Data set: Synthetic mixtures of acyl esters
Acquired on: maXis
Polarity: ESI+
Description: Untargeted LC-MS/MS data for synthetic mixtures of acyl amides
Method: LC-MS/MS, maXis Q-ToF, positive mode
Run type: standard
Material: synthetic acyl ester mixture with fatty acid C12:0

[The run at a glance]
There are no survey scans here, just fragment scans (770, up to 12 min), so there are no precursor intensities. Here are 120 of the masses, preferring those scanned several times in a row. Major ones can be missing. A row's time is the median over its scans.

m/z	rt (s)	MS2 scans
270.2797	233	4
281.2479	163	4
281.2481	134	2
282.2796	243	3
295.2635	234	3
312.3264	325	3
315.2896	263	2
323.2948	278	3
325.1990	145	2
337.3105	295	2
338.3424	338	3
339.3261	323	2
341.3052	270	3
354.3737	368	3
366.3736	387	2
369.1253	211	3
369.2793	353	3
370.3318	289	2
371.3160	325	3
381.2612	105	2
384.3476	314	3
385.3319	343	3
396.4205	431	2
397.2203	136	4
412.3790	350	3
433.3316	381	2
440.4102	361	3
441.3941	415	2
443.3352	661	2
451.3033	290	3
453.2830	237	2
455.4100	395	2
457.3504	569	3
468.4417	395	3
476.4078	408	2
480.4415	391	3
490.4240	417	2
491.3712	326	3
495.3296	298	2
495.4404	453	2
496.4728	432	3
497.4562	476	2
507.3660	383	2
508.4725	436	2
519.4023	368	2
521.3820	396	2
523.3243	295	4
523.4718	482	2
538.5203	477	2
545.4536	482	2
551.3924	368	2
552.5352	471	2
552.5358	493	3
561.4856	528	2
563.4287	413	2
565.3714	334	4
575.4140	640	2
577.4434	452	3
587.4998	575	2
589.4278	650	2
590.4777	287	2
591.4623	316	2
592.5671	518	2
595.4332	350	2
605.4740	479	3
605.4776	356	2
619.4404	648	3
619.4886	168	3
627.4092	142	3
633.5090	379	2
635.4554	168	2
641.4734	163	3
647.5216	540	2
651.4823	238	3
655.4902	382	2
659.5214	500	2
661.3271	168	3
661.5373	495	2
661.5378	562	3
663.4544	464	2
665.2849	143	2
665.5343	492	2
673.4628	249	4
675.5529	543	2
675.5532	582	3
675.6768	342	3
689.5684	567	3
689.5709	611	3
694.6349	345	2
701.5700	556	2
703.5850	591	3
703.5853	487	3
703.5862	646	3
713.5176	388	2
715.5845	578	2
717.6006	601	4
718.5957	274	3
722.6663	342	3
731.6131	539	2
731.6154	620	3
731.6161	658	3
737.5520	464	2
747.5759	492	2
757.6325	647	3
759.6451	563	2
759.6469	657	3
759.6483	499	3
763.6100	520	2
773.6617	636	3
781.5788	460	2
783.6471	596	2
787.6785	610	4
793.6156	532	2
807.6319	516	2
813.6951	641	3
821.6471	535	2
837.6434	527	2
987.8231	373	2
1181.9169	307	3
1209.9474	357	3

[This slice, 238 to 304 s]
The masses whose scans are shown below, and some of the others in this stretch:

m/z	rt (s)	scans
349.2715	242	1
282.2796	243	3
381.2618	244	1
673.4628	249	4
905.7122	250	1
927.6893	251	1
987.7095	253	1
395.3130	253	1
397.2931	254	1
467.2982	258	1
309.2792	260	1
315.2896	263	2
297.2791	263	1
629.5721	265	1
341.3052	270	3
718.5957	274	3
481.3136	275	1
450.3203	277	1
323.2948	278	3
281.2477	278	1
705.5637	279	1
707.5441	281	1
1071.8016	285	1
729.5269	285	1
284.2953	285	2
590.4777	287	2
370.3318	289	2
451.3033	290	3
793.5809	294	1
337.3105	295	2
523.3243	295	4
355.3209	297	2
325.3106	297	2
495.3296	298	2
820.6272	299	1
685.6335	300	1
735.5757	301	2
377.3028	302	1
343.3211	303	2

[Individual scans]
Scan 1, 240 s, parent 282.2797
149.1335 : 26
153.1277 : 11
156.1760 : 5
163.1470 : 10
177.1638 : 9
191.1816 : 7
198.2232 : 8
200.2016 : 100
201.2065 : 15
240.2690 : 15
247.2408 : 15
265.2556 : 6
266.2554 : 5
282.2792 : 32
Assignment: Ion C18H36NO+, likely [M+H]+ of C18H35NO; structure open. Likely class: Fatty Acyls. This scan alone may not settle the call.
Annotated peaks:
  153.1277: C10H17O+
  200.2016: C12H26NO+
  240.2690: C16H34N+
  282.2792: precursor

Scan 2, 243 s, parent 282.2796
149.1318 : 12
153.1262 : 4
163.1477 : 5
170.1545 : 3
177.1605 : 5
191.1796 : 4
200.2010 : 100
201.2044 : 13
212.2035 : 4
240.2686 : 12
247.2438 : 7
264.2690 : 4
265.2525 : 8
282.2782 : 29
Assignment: Ion formula C18H36NO+; adduct and structure open.
Annotated peaks:
  149.1318: C11H17+
  200.2010: C12H26NO+
  240.2686: C16H34N+
  264.2690: C18H34N+
  265.2525: C18H33O+
  282.2782: precursor
Ranked candidates for C18H35NO [M+H]+:
  N-cyclohexyldodecanamide, CCCCCCCCCCCC(=O)NC1CCCCC1 0.17
  amylamine-C13:1, C=CCCCCCCCCCCC(=O)NCCCCC 0.05
  C=CCCCCNC(=O)CCCCCCCCCCC (in silico) 0.04
  none of these 0.74

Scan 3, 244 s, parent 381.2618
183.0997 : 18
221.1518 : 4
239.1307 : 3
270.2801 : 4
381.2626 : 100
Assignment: Ion formula probably C20H38NaO5+.
Annotated peaks:
  183.0997: C8H16NaO3+
  221.1518: C12H22NaO2+
  381.2626: precursor

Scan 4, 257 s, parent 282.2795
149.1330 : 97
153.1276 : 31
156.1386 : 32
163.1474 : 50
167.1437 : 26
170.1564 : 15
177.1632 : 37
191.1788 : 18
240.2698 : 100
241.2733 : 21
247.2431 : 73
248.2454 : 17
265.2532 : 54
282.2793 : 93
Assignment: Ion C18H36NO+, likely [M+H]+ of C18H35NO; structure open.

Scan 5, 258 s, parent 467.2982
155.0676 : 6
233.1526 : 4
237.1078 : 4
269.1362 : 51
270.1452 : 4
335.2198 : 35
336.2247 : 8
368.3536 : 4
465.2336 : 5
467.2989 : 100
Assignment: Ion C24H44NaO7+, likely [M+Na]+ of C24H44O7; structure open.
Annotated peaks:
  155.0676: C6H12NaO3+
  269.1362: C12H22NaO5+
  335.2198: C18H32NaO4+
  467.2989: precursor

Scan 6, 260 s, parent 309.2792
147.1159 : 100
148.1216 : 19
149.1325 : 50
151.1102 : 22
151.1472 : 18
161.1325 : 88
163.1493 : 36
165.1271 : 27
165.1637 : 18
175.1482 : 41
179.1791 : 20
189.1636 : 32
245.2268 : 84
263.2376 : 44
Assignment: A weak lead: FA 18:2 ethyl ester, C20H36O2, [M+H]+.
Annotated peaks:
  147.1159: C11H15+
  149.1325: C11H17+
  151.1472: C11H19+
  161.1325: C12H17+
  165.1271: C11H17O+
  165.1637: C12H21+
  179.1791: C13H23+
  245.2268: C18H29+
  263.2376: C18H31O+

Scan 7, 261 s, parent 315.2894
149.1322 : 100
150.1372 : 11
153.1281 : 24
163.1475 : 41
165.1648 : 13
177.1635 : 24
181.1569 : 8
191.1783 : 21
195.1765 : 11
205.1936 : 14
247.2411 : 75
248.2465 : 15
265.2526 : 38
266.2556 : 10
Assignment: Ion C19H39O3+, likely [M+H]+ of C19H38O3; structure open. Likely class: Fatty Acyls.
Annotated peaks:
  149.1322: C11H17+
  153.1281: C10H17O+
  163.1475: C12H19+
  165.1648: C12H21+
  247.2411: C18H31+
  265.2526: C18H33O+

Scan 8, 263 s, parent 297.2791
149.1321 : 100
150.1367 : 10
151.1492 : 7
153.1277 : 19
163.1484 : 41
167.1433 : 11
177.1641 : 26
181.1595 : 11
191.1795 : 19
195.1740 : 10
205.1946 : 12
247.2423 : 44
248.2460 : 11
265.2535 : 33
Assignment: Appears at about the same time as scan 7, and the two masses fit one molecule, C19H38O3, as [M+H]+ there and [M+H-H2O]+ here. The ion is then C19H37O2+.
Annotated peaks:
  149.1321: C11H17+
  153.1277: C10H17O+
  163.1484: C12H19+
  167.1433: C11H19O+
  181.1595: C12H21O+
  195.1740: C13H23O+
  247.2423: C18H31+
  265.2535: C18H33O+

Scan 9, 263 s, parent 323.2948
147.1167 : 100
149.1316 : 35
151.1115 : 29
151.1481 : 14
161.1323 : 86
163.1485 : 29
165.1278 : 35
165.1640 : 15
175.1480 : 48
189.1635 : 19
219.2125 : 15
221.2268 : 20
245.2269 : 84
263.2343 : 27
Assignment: A weak lead: FA 18:2 ester of isopropanol, C21H38O2, [M+H]+.
Annotated peaks:
  147.1167: C11H15+
  149.1316: C11H17+
  151.1115: C10H15O+
  151.1481: C11H19+
  161.1323: C12H17+
  163.1485: C12H19+
  165.1278: C11H17O+
  165.1640: C12H21+
  175.1480: C13H19+
  221.2268: C16H29+
  245.2269: C18H29+

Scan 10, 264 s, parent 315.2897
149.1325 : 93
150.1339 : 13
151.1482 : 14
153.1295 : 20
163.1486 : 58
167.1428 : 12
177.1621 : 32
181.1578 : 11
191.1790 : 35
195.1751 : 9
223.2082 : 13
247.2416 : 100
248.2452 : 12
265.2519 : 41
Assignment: Ion C19H39O3+, likely [M+H]+ of C19H38O3; structure open. Likely class: Fatty Acyls.
Annotated peaks:
  149.1325: C11H17+
  151.1482: C11H19+
  163.1486: C12H19+
  167.1428: C11H19O+
  247.2416: C18H31+
  265.2519: C18H33O+

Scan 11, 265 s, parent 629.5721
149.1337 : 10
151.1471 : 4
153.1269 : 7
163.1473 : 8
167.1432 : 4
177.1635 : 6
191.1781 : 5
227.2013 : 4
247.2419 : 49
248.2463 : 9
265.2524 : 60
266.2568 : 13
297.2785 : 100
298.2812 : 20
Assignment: Ion formula C38H77O6+; adduct and structure open. Likely class: Fatty Acyls.
Annotated peaks:
  153.1269: C10H17O+
  163.1473: C12H19+
  177.1635: C13H21+
  247.2419: C18H31+
  265.2524: C18H33O+
  297.2785: C19H37O2+

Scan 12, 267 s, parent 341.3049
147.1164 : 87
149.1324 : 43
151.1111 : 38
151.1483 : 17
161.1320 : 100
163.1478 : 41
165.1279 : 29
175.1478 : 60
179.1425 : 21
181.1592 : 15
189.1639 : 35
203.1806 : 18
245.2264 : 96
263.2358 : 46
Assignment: Ion C21H41O3+, likely [M+H]+ of C21H40O3; structure open. Likely class: Fatty Acyls.
Annotated peaks:
  147.1164: C11H15+
  149.1324: C11H17+
  151.1111: C10H15O+
  151.1483: C11H19+
  161.1320: C12H17+
  163.1478: C12H19+
  165.1279: C11H17O+
  175.1478: C13H19+
  179.1425: C12H19O+
  181.1592: C12H21O+
  245.2264: C18H29+
Ranked candidates for C21H40O3 [M+H]+:
  12-propan-2-yloxyoctadec-9-enoic acid, CCCCCCC(CC=CCCCCCCCC(=O)O)OC(C)C 0.10
  none of these 0.90

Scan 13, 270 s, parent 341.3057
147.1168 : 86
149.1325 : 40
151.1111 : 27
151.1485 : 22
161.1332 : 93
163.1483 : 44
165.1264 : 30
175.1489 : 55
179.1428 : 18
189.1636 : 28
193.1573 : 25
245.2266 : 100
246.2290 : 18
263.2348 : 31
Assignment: Ion C21H41O3+, likely [M+H]+ of C21H40O3; structure open. Likely class: Fatty Acyls.
Annotated peaks:
  147.1168: C11H15+
  149.1325: C11H17+
  151.1111: C10H15O+
  151.1485: C11H19+
  161.1332: C12H17+
  163.1483: C12H19+
  165.1264: C11H17O+
  175.1489: C13H19+
  179.1428: C12H19O+
  245.2266: C18H29+
Ranked candidates for C21H40O3 [M+H]+:
  12-propan-2-yloxyoctadec-9-enoic acid, CCCCCCC(CC=CCCCCCCCC(=O)O)OC(C)C 0.10
  none of these 0.90

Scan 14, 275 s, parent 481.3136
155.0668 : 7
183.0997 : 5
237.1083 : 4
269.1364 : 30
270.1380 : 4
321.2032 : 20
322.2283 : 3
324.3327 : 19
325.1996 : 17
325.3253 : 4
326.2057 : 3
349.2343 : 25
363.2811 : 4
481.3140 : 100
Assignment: Ion formula probably C25H46NaO7+. This scan alone may not settle the call.
Annotated peaks:
  183.0997: C8H16NaO3+
  269.1364: C12H22NaO5+
  321.2032: C17H30NaO4+
  325.1996: C16H30NaO5+
  349.2343: C19H34NaO4+
  481.3140: precursor

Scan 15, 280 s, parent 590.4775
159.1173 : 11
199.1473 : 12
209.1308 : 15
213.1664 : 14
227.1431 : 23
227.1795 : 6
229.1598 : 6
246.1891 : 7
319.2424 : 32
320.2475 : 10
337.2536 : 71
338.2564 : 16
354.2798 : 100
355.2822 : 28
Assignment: Ion formula C36H64NO5+; adduct and structure open.

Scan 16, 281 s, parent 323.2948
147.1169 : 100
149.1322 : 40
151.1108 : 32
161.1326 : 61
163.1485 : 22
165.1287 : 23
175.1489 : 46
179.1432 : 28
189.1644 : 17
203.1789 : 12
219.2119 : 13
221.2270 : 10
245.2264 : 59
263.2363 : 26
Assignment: A weak lead: FA 18:2 ester of isopropanol, C21H38O2, [M+H]+.
Annotated peaks:
  147.1169: C11H15+
  149.1322: C11H17+
  151.1108: C10H15O+
  161.1326: C12H17+
  163.1485: C12H19+
  175.1489: C13H19+
  179.1432: C12H19O+
  221.2270: C16H29+
  245.2264: C18H29+
  263.2363: C18H31O+

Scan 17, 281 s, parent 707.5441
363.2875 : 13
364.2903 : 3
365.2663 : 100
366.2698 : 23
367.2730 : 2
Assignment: Ion formula probably C40H76NaO8+.
Annotated peaks:
  363.2875: C21H40NaO3+
  365.2663: C20H38NaO4+

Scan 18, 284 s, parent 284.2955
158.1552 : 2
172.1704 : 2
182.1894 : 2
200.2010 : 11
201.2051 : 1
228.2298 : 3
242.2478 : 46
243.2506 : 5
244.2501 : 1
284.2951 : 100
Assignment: Ion C18H38NO+, likely [M+H]+ of C18H37NO; structure open. Likely class: Fatty Acyls.
Annotated peaks:
  172.1704: C10H22NO+
  182.1894: C12H24N+
  200.2010: C12H26NO+
  242.2478: C15H32NO+
  284.2951: precursor

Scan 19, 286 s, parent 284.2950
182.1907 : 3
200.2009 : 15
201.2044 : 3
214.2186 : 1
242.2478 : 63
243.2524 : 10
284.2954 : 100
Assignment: Ion C18H38NO+, likely [M+H]+ of C18H37NO; structure open. Likely class: Fatty Acyls.
Annotated peaks:
  182.1907: C12H24N+
  200.2009: C12H26NO+
  242.2478: C15H32NO+
  284.2954: precursor

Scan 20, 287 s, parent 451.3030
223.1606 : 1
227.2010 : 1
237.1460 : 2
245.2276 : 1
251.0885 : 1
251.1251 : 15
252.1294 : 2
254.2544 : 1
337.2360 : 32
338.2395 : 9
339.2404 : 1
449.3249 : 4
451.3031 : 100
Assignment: Ion C24H44NaO6+, likely [M+Na]+ of C24H44O6; structure open. Likely class: Fatty Acyls.
Annotated peaks:
  227.2010: C14H27O2+
  237.1460: C12H22NaO3+
  251.1251: C12H20NaO4+
  337.2360: C18H34NaO4+
  451.3031: precursor

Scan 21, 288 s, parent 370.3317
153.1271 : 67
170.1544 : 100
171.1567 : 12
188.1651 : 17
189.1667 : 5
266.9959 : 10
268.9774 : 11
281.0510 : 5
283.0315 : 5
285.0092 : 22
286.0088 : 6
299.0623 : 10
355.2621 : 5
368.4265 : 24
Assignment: Ion formula C22H44NO3+; adduct and structure open. Likely class: Fatty Acyls.
Annotated peaks:
  153.1271: C10H17O+
  170.1544: C10H20NO+
  188.1651: C10H22NO2+

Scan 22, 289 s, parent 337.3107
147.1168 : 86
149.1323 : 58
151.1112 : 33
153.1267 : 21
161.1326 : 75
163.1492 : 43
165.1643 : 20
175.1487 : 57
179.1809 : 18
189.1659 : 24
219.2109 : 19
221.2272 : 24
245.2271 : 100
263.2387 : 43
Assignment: Ion C22H41O2+, likely [M+H]+ of C22H40O2; structure open. Likely class: Fatty Acyls.
Annotated peaks:
  147.1168: C11H15+
  149.1323: C11H17+
  151.1112: C10H15O+
  153.1267: C10H17O+
  161.1326: C12H17+
  165.1643: C12H21+
  175.1487: C13H19+
  219.2109: C16H27+
  221.2272: C16H29+

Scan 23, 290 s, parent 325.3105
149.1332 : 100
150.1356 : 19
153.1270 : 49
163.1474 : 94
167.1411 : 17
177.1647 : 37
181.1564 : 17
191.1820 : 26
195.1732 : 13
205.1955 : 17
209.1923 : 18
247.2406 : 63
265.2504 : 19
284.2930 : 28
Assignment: Ion C21H41O2+, likely [M+H]+ of C21H40O2; structure open. This scan alone may not settle the call.
Annotated peaks:
  149.1332: C11H17+
  153.1270: C10H17O+
  163.1474: C12H19+
  177.1647: C13H21+

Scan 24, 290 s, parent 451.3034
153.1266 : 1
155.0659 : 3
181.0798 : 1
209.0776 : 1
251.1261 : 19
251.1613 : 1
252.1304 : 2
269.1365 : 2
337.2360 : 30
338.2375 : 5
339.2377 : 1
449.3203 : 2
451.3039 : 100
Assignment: Ion C24H44NaO6+, likely [M+Na]+ of C24H44O6; structure open. Likely class: Fatty Acyls.
Annotated peaks:
  153.1266: C10H17O+
  251.1261: C12H20NaO4+
  269.1365: C12H22NaO5+
  337.2360: C18H34NaO4+
  451.3039: precursor

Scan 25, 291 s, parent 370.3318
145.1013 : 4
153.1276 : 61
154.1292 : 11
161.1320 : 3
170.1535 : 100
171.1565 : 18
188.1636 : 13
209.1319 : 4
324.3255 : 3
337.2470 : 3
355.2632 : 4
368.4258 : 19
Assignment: Ion formula C22H44NO3+; adduct and structure open. Likely class: Fatty Acyls.
Annotated peaks:
  145.1013: C11H13+
  153.1276: C10H17O+
  170.1535: C10H20NO+
  188.1636: C10H22NO2+

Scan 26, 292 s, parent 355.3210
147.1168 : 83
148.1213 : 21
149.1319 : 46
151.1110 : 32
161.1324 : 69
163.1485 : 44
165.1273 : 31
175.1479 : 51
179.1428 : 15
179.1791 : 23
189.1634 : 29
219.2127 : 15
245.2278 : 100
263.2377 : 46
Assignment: Ion C22H43O3+, likely [M+H]+ of C22H42O3; structure open. Likely class: Fatty Acyls.
Annotated peaks:
  147.1168: C11H15+
  149.1319: C11H17+
  151.1110: C10H15O+
  161.1324: C12H17+
  163.1485: C12H19+
  165.1273: C11H17O+
  175.1479: C13H19+
  179.1428: C12H19O+
  179.1791: C13H23+
  189.1634: C14H21+

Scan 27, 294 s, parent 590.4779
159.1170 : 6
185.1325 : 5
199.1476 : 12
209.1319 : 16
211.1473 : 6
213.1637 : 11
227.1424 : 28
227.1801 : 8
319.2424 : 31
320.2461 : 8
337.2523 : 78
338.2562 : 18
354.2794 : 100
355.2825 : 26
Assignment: Ion formula C36H64NO5+; adduct and structure open.

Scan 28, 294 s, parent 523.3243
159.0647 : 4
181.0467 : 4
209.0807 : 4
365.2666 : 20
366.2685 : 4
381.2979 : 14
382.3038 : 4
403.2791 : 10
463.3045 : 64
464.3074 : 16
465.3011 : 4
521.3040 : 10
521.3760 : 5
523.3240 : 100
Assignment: Tentatively 2,3-diacetyloxypropyl 12-acetyloxyoctadecanoate, CCCCCCC(CCCCCCCCCCC(=O)OCC(COC(C)=O)OC(C)=O)OC(C)=O or a related isomer (C27H48O8, [M+Na]+).
Annotated peaks:
  159.0647: C7H11O4+
  181.0467: C7H10NaO4+
  209.0807: C11H13O4+
  365.2666: C20H38NaO4+
  381.2979: C21H42NaO4+
  523.3240: precursor
Ranked candidates for C27H48O8 [M+Na]+:
  2,3-diacetyloxypropyl 12-acetyloxyoctadecanoate, CCCCCCC(CCCCCCCCCCC(=O)OCC(COC(C)=O)OC(C)=O)OC(C)=O 0.37
  1,3-diacetyloxypropan-2-yl 12-acetyloxyoctadecanoate, CCCCCCC(CCCCCCCCCCC(=O)OC(COC(C)=O)COC(C)=O)OC(C)=O 0.07
  CCCCCCCC(CCCCCCCCCC(=O)OCC(COC(C)=O)OC(C)=O)OC(C)=O 0.06
  2,3-diacetyloxypropyl 3-acetyloxyoctadecanoate, CCCCCCCCCCCCCCCC(CC(=O)OCC(COC(C)=O)OC(C)=O)OC(C)=O 0.03
  none of these 0.47

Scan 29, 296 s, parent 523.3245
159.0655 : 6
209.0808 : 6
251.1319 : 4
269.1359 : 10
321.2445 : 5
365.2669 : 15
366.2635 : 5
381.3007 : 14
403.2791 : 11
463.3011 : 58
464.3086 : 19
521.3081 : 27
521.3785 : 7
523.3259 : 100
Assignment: Ion formula C27H48NaO8+; adduct and structure open.

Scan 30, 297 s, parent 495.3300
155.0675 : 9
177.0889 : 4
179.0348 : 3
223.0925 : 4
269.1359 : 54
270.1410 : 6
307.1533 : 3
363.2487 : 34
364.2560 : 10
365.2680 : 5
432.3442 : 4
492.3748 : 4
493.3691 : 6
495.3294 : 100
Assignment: Ion C26H48NaO7+, likely [M+Na]+ of C26H48O7; structure open. This scan alone may not settle the call.
Annotated peaks:
  155.0675: C6H12NaO3+
  177.0889: C9H14NaO2+
  179.0348: C9H7O4+
  269.1359: C12H22NaO5+
  365.2680: C22H37O4+
  495.3294: precursor

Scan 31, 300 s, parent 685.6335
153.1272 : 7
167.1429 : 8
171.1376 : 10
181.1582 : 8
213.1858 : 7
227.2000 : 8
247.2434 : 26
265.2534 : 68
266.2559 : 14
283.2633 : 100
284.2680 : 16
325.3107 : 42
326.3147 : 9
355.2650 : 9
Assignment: Ion formula C42H85O6+; adduct and structure open. Likely class: Fatty Acyls.
Annotated peaks:
  153.1272: C10H17O+
  167.1429: C11H19O+
  171.1376: C10H19O2+
  181.1582: C12H21O+
  213.1858: C13H25O2+
  227.2000: C14H27O2+
  265.2534: C18H33O+
  283.2633: C18H35O2+
  325.3107: C21H41O2+

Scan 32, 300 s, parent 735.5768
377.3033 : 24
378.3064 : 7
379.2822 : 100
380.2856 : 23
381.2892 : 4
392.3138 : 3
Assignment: Ion formula C42H80NaO8+; adduct and structure open. Likely class: Glycerolipids.
Annotated peaks:
  377.3033: C22H42NaO3+
  379.2822: C21H40NaO4+

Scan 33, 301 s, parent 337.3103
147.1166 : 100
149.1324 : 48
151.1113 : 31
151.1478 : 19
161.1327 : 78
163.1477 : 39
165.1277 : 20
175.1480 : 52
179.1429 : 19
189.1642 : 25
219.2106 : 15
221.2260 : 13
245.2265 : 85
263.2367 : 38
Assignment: Elutes with scan 26, and together they fit one molecule, C22H42O3, as [M+H]+ there and [M+H-H2O]+ here. That would make the ion C22H41O2+.
Annotated peaks:
  147.1166: C11H15+
  149.1324: C11H17+
  151.1113: C10H15O+
  151.1478: C11H19+
  161.1327: C12H17+
  163.1477: C12H19+
  165.1277: C11H17O+
  175.1480: C13H19+
  179.1429: C12H19O+
  219.2106: C16H27+
  221.2260: C16H29+
  263.2367: C18H31O+

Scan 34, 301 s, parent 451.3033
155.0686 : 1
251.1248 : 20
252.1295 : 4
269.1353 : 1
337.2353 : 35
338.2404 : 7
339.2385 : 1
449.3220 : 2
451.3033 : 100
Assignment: Ion C24H44NaO6+, likely [M+Na]+ of C24H44O6; structure open. Likely class: Fatty Acyls.
Annotated peaks:
  155.0686: C6H12NaO3+
  251.1248: C12H20NaO4+
  337.2353: C18H34NaO4+
  451.3033: precursor

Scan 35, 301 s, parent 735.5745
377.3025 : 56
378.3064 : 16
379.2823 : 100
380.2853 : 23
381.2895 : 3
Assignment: Ion formula C42H80NaO8+; adduct and structure open. This scan alone may not settle the call.
Annotated peaks:
  377.3025: C22H42NaO3+
  379.2823: C21H40NaO4+

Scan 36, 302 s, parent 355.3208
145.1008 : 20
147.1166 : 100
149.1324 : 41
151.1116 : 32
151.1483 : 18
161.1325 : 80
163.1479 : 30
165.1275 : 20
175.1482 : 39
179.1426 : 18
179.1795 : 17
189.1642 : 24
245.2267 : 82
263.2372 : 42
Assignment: Ion C22H43O3+, likely [M+H]+ of C22H42O3; structure open. Likely class: Fatty Acyls.
Annotated peaks:
  145.1008: C11H13+
  147.1166: C11H15+
  149.1324: C11H17+
  151.1116: C10H15O+
  151.1483: C11H19+
  161.1325: C12H17+
  163.1479: C12H19+
  165.1275: C11H17O+
  175.1482: C13H19+
  179.1426: C12H19O+
  179.1795: C13H23+
  189.1642: C14H21+

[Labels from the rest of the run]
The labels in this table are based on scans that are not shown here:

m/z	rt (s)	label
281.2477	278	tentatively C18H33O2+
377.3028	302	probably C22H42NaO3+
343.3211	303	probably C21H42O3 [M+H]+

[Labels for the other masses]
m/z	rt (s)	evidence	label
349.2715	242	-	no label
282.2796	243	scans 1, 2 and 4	probably C18H35NO [M+H]+
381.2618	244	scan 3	tentatively C20H38NaO5+
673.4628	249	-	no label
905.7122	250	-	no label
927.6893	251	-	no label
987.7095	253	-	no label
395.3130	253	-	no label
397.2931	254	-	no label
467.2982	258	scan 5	probably C24H44O7 [M+Na]+
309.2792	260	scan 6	tentatively FA 18:2 ethyl ester, C20H36O2 [M+H]+
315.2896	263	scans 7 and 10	probably C19H38O3 [M+H]+
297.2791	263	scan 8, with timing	probably [M+H-H2O]+ of the molecule that gives 315.2896 (C19H38O3)
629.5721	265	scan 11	C38H77O6+
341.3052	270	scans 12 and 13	probably C21H40O3 [M+H]+
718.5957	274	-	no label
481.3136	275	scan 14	tentatively C25H46NaO7+
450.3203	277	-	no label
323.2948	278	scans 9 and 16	tentatively FA 18:2 ester of isopropanol, C21H38O2 [M+H]+
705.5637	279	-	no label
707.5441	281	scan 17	tentatively C40H76NaO8+
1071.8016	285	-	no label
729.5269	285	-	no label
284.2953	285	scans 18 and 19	probably C18H37NO [M+H]+
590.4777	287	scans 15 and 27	probably C36H64NO5+
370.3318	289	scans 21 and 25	C22H44NO3+
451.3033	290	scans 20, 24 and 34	probably C24H44O6 [M+Na]+
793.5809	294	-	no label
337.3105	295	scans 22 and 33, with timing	probably [M+H-H2O]+ of the molecule that gives 355.3209 (C22H42O3)
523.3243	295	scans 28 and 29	tentatively 2,3-diacetyloxypropyl 12-acetyloxyoctadecanoate or an isomer, C27H48O8 [M+Na]+
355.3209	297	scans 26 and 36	probably C22H42O3 [M+H]+
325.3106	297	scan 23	probably C21H40O2 [M+H]+
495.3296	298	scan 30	probably C26H48O7 [M+Na]+
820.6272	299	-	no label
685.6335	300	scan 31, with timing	probably [2M+H]+ of the molecule that gives 343.3211 (C21H42O3)
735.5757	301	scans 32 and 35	C42H80NaO8+

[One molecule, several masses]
- At 263 s, 2 masses probably come from one molecule, C19H38O3: 315.2896 [M+H]+ and 297.2791 [M+H-H2O]+.
- At 297 s, 2 masses probably come from one molecule, C22H42O3: 355.3209 [M+H]+ and 337.3105 [M+H-H2O]+.
- At 303 s, 2 masses probably come from one molecule, C21H42O3: 343.3211 [M+H]+ and 685.6335 [2M+H]+.